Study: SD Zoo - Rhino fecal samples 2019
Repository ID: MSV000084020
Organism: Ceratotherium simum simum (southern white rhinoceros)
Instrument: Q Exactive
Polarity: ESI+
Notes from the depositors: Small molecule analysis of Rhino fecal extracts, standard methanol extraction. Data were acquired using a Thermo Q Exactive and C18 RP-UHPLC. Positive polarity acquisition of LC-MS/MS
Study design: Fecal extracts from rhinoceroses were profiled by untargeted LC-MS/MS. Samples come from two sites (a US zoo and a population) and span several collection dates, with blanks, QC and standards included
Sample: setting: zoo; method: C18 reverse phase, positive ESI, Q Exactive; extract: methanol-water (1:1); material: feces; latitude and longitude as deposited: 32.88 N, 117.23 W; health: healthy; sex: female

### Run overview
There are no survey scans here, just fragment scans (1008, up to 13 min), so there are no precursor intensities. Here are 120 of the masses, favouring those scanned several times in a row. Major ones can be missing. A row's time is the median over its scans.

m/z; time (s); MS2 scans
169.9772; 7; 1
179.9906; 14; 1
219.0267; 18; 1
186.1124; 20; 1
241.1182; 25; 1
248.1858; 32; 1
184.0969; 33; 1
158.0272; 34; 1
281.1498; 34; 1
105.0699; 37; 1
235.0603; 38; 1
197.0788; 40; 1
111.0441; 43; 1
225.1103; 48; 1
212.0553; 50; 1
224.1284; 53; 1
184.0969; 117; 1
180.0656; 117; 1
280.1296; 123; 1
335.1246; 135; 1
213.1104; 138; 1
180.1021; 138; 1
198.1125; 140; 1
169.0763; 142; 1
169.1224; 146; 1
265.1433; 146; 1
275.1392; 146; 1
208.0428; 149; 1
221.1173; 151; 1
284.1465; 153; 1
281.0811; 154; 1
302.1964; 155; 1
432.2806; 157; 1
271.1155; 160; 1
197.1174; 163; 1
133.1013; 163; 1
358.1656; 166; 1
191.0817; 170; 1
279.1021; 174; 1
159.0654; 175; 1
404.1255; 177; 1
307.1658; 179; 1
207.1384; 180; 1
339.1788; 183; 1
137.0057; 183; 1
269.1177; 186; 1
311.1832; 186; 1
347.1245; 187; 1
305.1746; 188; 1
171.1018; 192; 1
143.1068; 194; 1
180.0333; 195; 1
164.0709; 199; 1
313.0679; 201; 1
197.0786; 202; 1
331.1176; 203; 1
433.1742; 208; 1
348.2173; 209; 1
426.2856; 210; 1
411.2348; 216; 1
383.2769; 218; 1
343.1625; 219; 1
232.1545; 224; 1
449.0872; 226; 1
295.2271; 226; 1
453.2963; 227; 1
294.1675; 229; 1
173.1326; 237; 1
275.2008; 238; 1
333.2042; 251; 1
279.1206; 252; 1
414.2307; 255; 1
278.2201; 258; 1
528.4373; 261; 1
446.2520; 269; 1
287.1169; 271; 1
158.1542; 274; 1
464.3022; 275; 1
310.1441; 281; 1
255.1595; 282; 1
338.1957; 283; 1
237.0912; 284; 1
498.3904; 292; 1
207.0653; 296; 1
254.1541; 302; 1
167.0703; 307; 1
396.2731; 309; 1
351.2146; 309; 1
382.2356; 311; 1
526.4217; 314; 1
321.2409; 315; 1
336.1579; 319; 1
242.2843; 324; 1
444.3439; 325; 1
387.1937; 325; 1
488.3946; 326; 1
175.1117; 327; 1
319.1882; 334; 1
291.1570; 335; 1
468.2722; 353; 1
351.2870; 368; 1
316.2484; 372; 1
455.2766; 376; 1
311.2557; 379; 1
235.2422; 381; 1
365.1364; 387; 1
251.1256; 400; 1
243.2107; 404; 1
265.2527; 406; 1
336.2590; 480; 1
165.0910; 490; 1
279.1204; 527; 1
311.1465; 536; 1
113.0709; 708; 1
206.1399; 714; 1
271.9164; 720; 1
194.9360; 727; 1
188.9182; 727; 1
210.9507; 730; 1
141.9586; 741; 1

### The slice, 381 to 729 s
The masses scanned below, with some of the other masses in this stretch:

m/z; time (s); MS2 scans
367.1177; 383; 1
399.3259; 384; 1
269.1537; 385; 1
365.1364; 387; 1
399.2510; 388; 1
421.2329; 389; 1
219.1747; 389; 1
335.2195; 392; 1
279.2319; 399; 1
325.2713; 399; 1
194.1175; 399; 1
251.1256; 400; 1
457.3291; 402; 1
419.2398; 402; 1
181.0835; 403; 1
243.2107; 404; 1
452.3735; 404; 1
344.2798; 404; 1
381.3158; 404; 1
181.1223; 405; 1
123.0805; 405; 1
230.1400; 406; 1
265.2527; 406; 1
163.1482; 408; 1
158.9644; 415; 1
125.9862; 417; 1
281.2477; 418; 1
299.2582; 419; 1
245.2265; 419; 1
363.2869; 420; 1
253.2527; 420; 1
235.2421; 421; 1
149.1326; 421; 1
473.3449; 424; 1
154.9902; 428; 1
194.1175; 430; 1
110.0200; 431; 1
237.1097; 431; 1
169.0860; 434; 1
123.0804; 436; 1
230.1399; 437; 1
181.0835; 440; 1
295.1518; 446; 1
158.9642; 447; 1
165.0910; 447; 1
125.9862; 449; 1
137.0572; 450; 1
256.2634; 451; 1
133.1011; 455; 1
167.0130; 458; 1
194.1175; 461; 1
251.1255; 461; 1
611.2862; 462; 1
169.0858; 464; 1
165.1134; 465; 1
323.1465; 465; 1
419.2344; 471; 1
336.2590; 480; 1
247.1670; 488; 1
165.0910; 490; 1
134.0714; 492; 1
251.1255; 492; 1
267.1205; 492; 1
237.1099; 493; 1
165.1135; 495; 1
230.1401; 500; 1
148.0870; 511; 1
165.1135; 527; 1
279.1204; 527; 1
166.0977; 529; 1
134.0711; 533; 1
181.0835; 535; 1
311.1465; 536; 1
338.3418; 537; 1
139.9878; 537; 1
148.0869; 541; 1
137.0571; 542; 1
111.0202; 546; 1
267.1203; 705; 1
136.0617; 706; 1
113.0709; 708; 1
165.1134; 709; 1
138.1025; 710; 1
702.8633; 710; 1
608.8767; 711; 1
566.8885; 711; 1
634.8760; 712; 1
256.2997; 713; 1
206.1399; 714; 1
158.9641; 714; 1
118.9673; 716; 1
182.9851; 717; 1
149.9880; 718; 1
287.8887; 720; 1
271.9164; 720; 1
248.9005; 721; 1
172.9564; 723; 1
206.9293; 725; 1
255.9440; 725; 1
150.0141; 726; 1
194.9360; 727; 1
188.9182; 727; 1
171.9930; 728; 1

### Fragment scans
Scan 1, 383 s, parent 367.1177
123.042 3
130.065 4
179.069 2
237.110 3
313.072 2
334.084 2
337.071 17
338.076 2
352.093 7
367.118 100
C21H19O6+; most likely C21H18O6 as [M+H]+. No structure assigned.
Annotated peaks: 313.072: C17H13O6+; 334.084: C20H14O5+•; 337.071: C19H13O6+; 367.118: C21H19O6+ precursor

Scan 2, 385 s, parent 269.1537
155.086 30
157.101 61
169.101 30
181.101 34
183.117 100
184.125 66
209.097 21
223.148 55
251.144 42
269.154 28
The ion is C18H21O2+.
Annotated peaks: 155.086: C12H11+; 157.101: C12H13+; 169.101: C13H13+; 181.101: C14H13+; 183.117: C14H15+; 184.125: C14H16+•; 209.097: C15H13O+; 223.148: C17H19+; 251.144: C18H19O+; 269.154: C18H21O2+ precursor

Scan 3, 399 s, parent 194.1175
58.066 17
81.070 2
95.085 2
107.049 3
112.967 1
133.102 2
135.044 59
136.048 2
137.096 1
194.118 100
[M]+ of C11H16NO2; best candidate, uncertain: (4-carboxyphenyl)methyl-trimethylazanium, C[N+](C)(C)Cc1ccc(C(=O)O)cc1.
Annotated peaks: 58.066: C3H8N+; 107.049: C7H7O+; 135.044: C8H7O2+; 194.118: C11H16NO2+ precursor
Possible structures for C11H16NO2 [M]+ (probability): 0.57 (4-carboxyphenyl)methyl-trimethylazanium, C[N+](C)(C)Cc1ccc(C(=O)O)cc1; 0.06 (3-carboxyphenyl)methyl-trimethylazanium, C[N+](C)(C)Cc1cccc(C(=O)O)c1; 0.37 other

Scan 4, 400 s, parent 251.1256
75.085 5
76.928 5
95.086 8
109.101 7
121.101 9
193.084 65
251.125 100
Best ion formula, uncertain: C12H20NaO4+.
Annotated peaks: 95.086: C7H11+; 109.101: C8H13+; 121.101: C9H13+; 193.084: C9H14NaO3+; 251.125: C12H20NaO4+ precursor

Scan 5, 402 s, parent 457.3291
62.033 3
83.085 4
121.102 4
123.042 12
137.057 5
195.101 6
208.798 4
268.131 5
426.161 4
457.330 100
Best ion formula, uncertain: C27H46NaO4+.
Annotated peaks: 83.085: C6H11+; 121.102: C9H13+; 123.042: C5H8NaO2+; 137.057: C6H10NaO2+; 195.101: C11H15O3+; 457.330: C27H46NaO4+ precursor

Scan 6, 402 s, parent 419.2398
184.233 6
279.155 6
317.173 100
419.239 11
Best ion formula, uncertain: C22H36NaO6+. A better scan would help confirm this.
Annotated peaks: 317.173: C17H26NaO4+; 419.239: C22H36NaO6+ precursor

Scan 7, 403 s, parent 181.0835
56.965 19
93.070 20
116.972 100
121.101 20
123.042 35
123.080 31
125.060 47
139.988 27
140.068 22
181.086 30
Best ion formula, uncertain: C8H14NaO3+. This spectrum alone may not be enough to confirm it.

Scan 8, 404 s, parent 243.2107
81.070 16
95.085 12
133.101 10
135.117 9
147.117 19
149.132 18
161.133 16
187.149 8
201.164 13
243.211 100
The ion is C18H27+.
Annotated peaks: 81.070: C6H9+; 95.085: C7H11+; 133.101: C10H13+; 135.117: C10H15+; 147.117: C11H15+; 149.132: C11H17+; 161.133: C12H17+; 187.149: C14H19+; 201.164: C15H21+; 243.211: C18H27+ precursor

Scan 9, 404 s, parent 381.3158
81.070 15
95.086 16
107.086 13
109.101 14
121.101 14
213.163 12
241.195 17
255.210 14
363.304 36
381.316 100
Best ion formula, uncertain: C27H41O+. Possibly formed in the source.

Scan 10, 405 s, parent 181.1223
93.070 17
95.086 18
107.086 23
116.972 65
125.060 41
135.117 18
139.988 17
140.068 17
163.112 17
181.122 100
C11H17O2+; most likely C11H16O2 as [M+H]+. No structure assigned.
Annotated peaks: 93.070: C7H9+; 95.086: C7H11+; 107.086: C8H11+; 125.060: C7H9O2+; 135.117: C10H15+; 163.112: C11H15O+; 181.122: C11H17O2+ precursor

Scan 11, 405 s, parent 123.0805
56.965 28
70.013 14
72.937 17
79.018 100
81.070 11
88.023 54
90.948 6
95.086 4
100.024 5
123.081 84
C8H11O+; most likely C8H10O as [M+H]+. No structure assigned.

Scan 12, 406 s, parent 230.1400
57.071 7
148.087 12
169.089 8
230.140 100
C12H16N5+; most likely C12H15N5 as [M+H]+. No structure assigned.
Annotated peaks: 57.071: C4H9+; 148.087: C8H10N3+; 230.140: C12H16N5+ precursor

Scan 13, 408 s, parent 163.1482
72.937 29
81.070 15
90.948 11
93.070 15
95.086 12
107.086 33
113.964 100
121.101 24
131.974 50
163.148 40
The ion is C12H19+. A better scan would help confirm this. Much of the strong signal is not assigned to this ion.

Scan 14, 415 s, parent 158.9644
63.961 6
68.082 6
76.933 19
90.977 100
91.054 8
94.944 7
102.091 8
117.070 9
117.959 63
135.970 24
Likely salt cluster ion.

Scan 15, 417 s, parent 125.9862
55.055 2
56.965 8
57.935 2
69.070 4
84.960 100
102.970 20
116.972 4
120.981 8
Probably not a sample metabolite as such: calcium adduct ion, CaC3H4NO2+.

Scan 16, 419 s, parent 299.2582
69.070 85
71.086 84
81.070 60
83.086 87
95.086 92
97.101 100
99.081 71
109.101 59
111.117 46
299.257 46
The ion is C18H35O3+.
Annotated peaks: 69.070: C5H9+; 71.086: C5H11+; 81.070: C6H9+; 83.086: C6H11+; 95.086: C7H11+; 97.101: C7H13+; 99.081: C6H11O+; 109.101: C8H13+; 111.117: C8H15+; 299.257: C18H35O3+ precursor

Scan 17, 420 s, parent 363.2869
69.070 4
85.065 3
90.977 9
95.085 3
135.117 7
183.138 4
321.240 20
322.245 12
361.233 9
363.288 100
Best ion formula, uncertain: C21H40NaO3+.
Annotated peaks: 69.070: C5H9+; 85.065: C5H9O+; 95.085: C7H11+; 135.117: C10H15+; 183.138: C11H19O2+; 321.240: C18H34NaO3+; 363.288: C21H40NaO3+ precursor

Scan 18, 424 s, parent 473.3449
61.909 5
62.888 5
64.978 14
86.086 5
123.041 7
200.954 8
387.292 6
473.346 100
Best ion formula, uncertain: C24H50NaO7+. This ion alone may not settle the call.

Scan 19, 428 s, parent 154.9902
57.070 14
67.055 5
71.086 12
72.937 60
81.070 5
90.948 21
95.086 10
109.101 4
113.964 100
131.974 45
Likely inorganic or metal-containing ion.

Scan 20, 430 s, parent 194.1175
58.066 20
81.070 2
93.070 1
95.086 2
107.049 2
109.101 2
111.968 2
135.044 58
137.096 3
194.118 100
[M]+ of C11H16NO2; best candidate, uncertain: (4-carboxyphenyl)methyl-trimethylazanium, C[N+](C)(C)Cc1ccc(C(=O)O)cc1.
Annotated peaks: 58.066: C3H8N+; 95.086: C7H11+; 135.044: C8H7O2+; 137.096: C9H13O+; 194.118: C11H16NO2+ precursor
Possible structures for C11H16NO2 [M]+ (probability): 0.57 (4-carboxyphenyl)methyl-trimethylazanium, C[N+](C)(C)Cc1ccc(C(=O)O)cc1; 0.06 (3-carboxyphenyl)methyl-trimethylazanium, C[N+](C)(C)Cc1cccc(C(=O)O)c1; 0.37 other

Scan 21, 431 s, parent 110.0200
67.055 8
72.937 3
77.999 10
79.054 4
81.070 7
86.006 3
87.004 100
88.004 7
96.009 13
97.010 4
No formula scored well. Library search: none.

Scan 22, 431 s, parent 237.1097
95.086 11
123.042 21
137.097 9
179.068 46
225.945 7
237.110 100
Best ion formula, uncertain: C11H18NaO4+.
Annotated peaks: 95.086: C7H11+; 123.042: C5H8NaO2+; 137.097: C9H13O+; 179.068: C8H12NaO3+; 237.110: C11H18NaO4+ precursor
Possible structures for C11H18O4 [M+Na]+ (probability): 0.08 diethyl 2-[(E)-but-2-en-2-yl]propanedioate, CC=C(C)C(C(=O)OCC)C(=O)OCC; 0.03 (2,2-dimethyl-1,3-dioxolan-4-yl)methyl 3-methylbut-3-enoate, C=C(C)CC(=O)OCC1COC(C)(C)O1; 0.89 other

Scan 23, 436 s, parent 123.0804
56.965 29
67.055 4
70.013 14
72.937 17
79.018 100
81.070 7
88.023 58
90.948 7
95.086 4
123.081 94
C8H11O+; most likely C8H10O as [M+H]+. No structure assigned.

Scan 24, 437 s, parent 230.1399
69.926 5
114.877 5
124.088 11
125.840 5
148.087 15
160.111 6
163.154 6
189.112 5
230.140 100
The ion is C12H16N5+. A better scan would help confirm this.

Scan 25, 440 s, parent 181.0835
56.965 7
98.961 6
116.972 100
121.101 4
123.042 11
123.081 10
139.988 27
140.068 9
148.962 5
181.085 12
Best ion formula, uncertain: C8H14NaO3+. Possibly formed in the source. Much of the strong signal is not assigned to this ion.

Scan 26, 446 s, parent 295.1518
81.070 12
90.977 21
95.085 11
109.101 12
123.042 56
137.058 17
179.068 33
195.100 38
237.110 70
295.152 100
C14H24NaO5+; most likely C14H24O5 as [M+Na]+. No structure assigned.
Annotated peaks: 81.070: C6H9+; 95.085: C7H11+; 109.101: C8H13+; 123.042: C5H8NaO2+; 137.058: C6H10NaO2+; 179.068: C8H12NaO3+; 195.100: C9H16NaO3+; 237.110: C11H18NaO4+; 295.152: C14H24NaO5+ precursor
Possible structures for C14H24O5 [M+Na]+ (probability): 0.10 CC(CC1COC(C)(C)O1)C1OC(C)(C)OC1C=O; 0.05 CC=CC1OC(C)(C)OC1C(O)C1COC(C)(C)O1; 0.85 other

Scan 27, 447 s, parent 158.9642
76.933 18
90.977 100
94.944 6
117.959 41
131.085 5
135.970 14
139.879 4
Likely salt cluster ion.

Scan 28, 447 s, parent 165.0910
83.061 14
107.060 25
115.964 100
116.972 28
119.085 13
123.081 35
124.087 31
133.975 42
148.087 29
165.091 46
C10H13O2+; most likely C10H12O2 as [M+H]+. No structure assigned.

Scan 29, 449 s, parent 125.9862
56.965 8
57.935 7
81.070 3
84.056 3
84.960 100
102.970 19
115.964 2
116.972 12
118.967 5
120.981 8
Likely inorganic or metal-containing ion.

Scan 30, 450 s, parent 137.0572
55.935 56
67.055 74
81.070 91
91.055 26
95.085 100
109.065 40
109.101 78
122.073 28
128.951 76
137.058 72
Best ion formula, uncertain: C6H10NaO2+. Possibly formed in the source.

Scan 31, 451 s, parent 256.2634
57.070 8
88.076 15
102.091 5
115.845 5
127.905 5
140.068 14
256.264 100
Likely Palmitamide, CCCCCCCCCCCCCCCC(N)=O or a close isomer (C16H33NO, [M+H]+). Class: Fatty Acyls.
Annotated peaks: 57.070: C4H9+; 88.076: C4H10NO+; 102.091: C5H12NO+; 256.264: C16H34NO+ precursor

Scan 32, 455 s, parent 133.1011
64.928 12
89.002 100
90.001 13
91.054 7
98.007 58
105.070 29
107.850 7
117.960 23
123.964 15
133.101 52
The ion is C10H13+. A better scan would help confirm this. Much of the strong signal is not assigned to this ion.

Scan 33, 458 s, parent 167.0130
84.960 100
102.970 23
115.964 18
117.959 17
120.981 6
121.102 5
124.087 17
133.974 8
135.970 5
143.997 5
Likely inorganic or metal-containing ion.

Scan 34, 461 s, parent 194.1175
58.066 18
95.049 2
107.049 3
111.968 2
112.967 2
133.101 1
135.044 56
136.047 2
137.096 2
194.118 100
[M]+ of C11H16NO2; best candidate, uncertain: (4-carboxyphenyl)methyl-trimethylazanium, C[N+](C)(C)Cc1ccc(C(=O)O)cc1.
Annotated peaks: 58.066: C3H8N+; 107.049: C7H7O+; 135.044: C8H7O2+; 194.118: C11H16NO2+ precursor
Possible structures for C11H16NO2 [M]+ (probability): 0.57 (4-carboxyphenyl)methyl-trimethylazanium, C[N+](C)(C)Cc1ccc(C(=O)O)cc1; 0.06 (3-carboxyphenyl)methyl-trimethylazanium, C[N+](C)(C)Cc1cccc(C(=O)O)c1; 0.37 other

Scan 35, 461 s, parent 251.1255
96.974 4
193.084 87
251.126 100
The ion is C12H20NaO4+. A better scan would help confirm this.
Annotated peaks: 193.084: C9H14NaO3+; 251.126: C12H20NaO4+ precursor

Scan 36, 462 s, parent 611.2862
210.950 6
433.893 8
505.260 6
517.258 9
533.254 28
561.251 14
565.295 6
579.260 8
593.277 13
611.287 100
Best ion formula, uncertain: C35H39N4O6+. A better scan would help confirm this.
Annotated peaks: 533.254: C33H33N4O3+; 561.251: C34H33N4O4+; 579.260: C34H35N4O5+; 593.277: C35H37N4O5+; 611.287: C35H39N4O6+ precursor
Possible structures for C35H38N4O6 [M+H]+ (probability): 0.14 CC=C1c2cc3[nH]c4c(c5nc(cc6nc(cc([nH]2)C1C)C(C(C)O)=C6C)C(C)C5CCC(=O)O)C(C(=O)OC)=C(O)c4c3C; 0.05 CC=C1c2cc3[nH]c4c(c5nc(cc6[nH]c(cc(n2)C1C)c(C(C)O)c6C)C(C)C5CCC(=O)O)C(C(=O)OC)=C(O)c4c3C; 0.03 C=Cc1c2[nH]c(c1C)C=c1[nH]c(c(CCC(=O)O)c1C)=Cc1[nH]c(c(C)c1CCC(=O)O)C=c1[nH]c(c(C)c1CCC(=O)O)=C2; 0.78 other

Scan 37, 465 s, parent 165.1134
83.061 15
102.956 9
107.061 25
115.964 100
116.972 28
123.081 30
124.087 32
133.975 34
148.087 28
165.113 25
Best ion formula, uncertain: C8H13N4+. Much of the strong signal is not assigned to this ion.

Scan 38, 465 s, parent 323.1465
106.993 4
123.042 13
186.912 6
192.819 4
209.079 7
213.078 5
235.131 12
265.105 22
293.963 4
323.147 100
Best ion formula, uncertain: C15H24NaO6+. A better scan would help confirm this.
Annotated peaks: 123.042: C5H8NaO2+; 209.079: C9H14NaO4+; 235.131: C12H20NaO3+; 265.105: C12H18NaO5+; 323.147: C15H24NaO6+ precursor

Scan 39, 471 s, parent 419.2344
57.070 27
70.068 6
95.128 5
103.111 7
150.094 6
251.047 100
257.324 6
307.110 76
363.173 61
The ion is C24H36O4P+. Class: Organic phosphoric acids and derivatives. Possibly formed in the source.
Annotated peaks: 57.070: C4H9+; 251.047: C12H12O4P+; 307.110: C16H20O4P+; 363.173: C20H28O4P+

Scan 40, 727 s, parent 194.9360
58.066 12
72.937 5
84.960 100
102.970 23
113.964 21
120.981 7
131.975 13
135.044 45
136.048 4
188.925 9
Likely inorganic or metal-containing ion.

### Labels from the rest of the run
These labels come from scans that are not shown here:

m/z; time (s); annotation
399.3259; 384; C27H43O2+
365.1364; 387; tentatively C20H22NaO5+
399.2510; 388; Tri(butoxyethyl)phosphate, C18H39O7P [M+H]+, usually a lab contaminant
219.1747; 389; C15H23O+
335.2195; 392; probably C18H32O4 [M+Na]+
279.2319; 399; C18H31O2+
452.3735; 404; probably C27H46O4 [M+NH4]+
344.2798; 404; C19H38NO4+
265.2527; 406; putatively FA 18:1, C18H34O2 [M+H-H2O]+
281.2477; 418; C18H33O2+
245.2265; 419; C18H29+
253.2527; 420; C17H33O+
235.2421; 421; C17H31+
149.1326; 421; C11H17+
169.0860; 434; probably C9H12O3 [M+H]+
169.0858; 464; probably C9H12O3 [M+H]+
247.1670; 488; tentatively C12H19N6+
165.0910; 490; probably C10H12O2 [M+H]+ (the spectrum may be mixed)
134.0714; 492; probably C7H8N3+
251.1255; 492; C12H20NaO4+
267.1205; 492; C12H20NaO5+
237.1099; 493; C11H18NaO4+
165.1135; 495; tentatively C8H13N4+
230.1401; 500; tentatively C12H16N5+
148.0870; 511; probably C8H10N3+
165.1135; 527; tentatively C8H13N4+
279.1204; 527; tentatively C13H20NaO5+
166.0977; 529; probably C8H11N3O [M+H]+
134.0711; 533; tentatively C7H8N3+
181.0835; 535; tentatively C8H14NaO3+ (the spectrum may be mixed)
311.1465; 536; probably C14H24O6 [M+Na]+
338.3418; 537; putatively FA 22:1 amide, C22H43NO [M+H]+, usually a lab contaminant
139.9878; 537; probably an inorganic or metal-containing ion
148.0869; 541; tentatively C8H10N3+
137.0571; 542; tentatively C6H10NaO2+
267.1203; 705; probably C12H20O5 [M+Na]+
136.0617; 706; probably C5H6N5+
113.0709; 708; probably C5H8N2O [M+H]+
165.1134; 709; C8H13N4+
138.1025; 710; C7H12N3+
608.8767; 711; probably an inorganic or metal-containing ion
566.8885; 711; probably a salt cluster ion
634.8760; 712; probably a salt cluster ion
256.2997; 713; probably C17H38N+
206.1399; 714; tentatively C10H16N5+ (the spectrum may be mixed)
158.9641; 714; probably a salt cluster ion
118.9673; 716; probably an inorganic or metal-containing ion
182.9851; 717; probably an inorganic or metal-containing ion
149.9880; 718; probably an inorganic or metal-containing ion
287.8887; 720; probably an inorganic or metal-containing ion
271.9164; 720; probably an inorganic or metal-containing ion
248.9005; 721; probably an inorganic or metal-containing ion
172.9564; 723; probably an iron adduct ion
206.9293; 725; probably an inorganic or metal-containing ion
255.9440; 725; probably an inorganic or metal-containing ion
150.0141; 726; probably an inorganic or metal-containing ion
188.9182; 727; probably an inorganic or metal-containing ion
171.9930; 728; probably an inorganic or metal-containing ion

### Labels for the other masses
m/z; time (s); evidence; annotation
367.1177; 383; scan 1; probably C21H18O6 [M+H]+
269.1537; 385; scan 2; C18H21O2+
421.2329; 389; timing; probably [M+Na]+ of the molecule that gives 399.2510 (Tri(butoxyethyl)phosphate), usually a lab contaminant
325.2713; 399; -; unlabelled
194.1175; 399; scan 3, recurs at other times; tentatively (4-carboxyphenyl)methyl-trimethylazanium, C11H16NO2 [M]+, usually a lab contaminant (perhaps background, or a peak's tail)
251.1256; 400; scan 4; tentatively C12H20NaO4+
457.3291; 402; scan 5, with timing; probably [M+Na]+ of the molecule that gives 452.3735 (C27H46O4)
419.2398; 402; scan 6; tentatively C22H36NaO6+
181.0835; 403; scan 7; tentatively C8H14NaO3+
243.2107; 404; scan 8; C18H27+
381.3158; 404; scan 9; tentatively C27H41O+
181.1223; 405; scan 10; probably C11H16O2 [M+H]+
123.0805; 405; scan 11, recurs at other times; probably C8H10O [M+H]+ (perhaps background, or a peak's tail)
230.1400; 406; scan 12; probably C12H15N5 [M+H]+
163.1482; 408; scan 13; probably C12H19+ (the spectrum may be mixed)
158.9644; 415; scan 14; probably a salt cluster ion
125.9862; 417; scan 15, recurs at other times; probably a calcium adduct ion (perhaps background, or a peak's tail)
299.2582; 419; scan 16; C18H35O3+
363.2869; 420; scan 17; tentatively C21H40NaO3+
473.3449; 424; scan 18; tentatively C24H50NaO7+
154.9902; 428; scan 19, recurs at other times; probably an inorganic or metal-containing ion (perhaps background, or a peak's tail)
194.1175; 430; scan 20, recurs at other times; tentatively (4-carboxyphenyl)methyl-trimethylazanium, C11H16NO2 [M]+, usually a lab contaminant (perhaps background, or a peak's tail)
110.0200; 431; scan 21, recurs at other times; unlabelled (perhaps background, or a peak's tail)
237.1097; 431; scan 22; tentatively C11H18NaO4+
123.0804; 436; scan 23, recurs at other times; probably C8H10O [M+H]+ (perhaps background, or a peak's tail)
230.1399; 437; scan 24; probably C12H16N5+
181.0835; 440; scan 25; tentatively C8H14NaO3+ (the spectrum may be mixed)
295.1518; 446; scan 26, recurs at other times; probably C14H24O5 [M+Na]+ (perhaps background, or a peak's tail)
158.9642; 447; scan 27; probably a salt cluster ion
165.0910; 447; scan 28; probably C10H12O2 [M+H]+
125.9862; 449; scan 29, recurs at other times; probably an inorganic or metal-containing ion (perhaps background, or a peak's tail)
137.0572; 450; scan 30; tentatively C6H10NaO2+
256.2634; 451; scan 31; likely Palmitamide or an isomer, C16H33NO [M+H]+, usually a lab contaminant
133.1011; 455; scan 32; probably C10H13+ (the spectrum may be mixed)
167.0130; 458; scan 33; probably an inorganic or metal-containing ion
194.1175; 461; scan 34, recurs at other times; tentatively (4-carboxyphenyl)methyl-trimethylazanium, C11H16NO2 [M]+, usually a lab contaminant (perhaps background, or a peak's tail)
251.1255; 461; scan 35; probably C12H20NaO4+
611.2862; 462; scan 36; tentatively C35H39N4O6+
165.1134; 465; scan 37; tentatively C8H13N4+ (the spectrum may be mixed)
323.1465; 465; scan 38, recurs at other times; tentatively C15H24NaO6+ (perhaps background, or a peak's tail)
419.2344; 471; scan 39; C24H36O4P+
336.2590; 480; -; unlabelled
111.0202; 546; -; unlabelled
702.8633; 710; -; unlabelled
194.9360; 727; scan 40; probably an inorganic or metal-containing ion

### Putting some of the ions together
- At 388 s, 2 masses probably come from one molecule, Tri(butoxyethyl)phosphate (C18H39O7P), usually a lab contaminant: 399.2510 [M+H]+ and 421.2329 [M+Na]+.
- At 404 s, 2 masses probably come from one molecule, C27H46O4: 452.3735 [M+NH4]+ and 457.3291 [M+Na]+.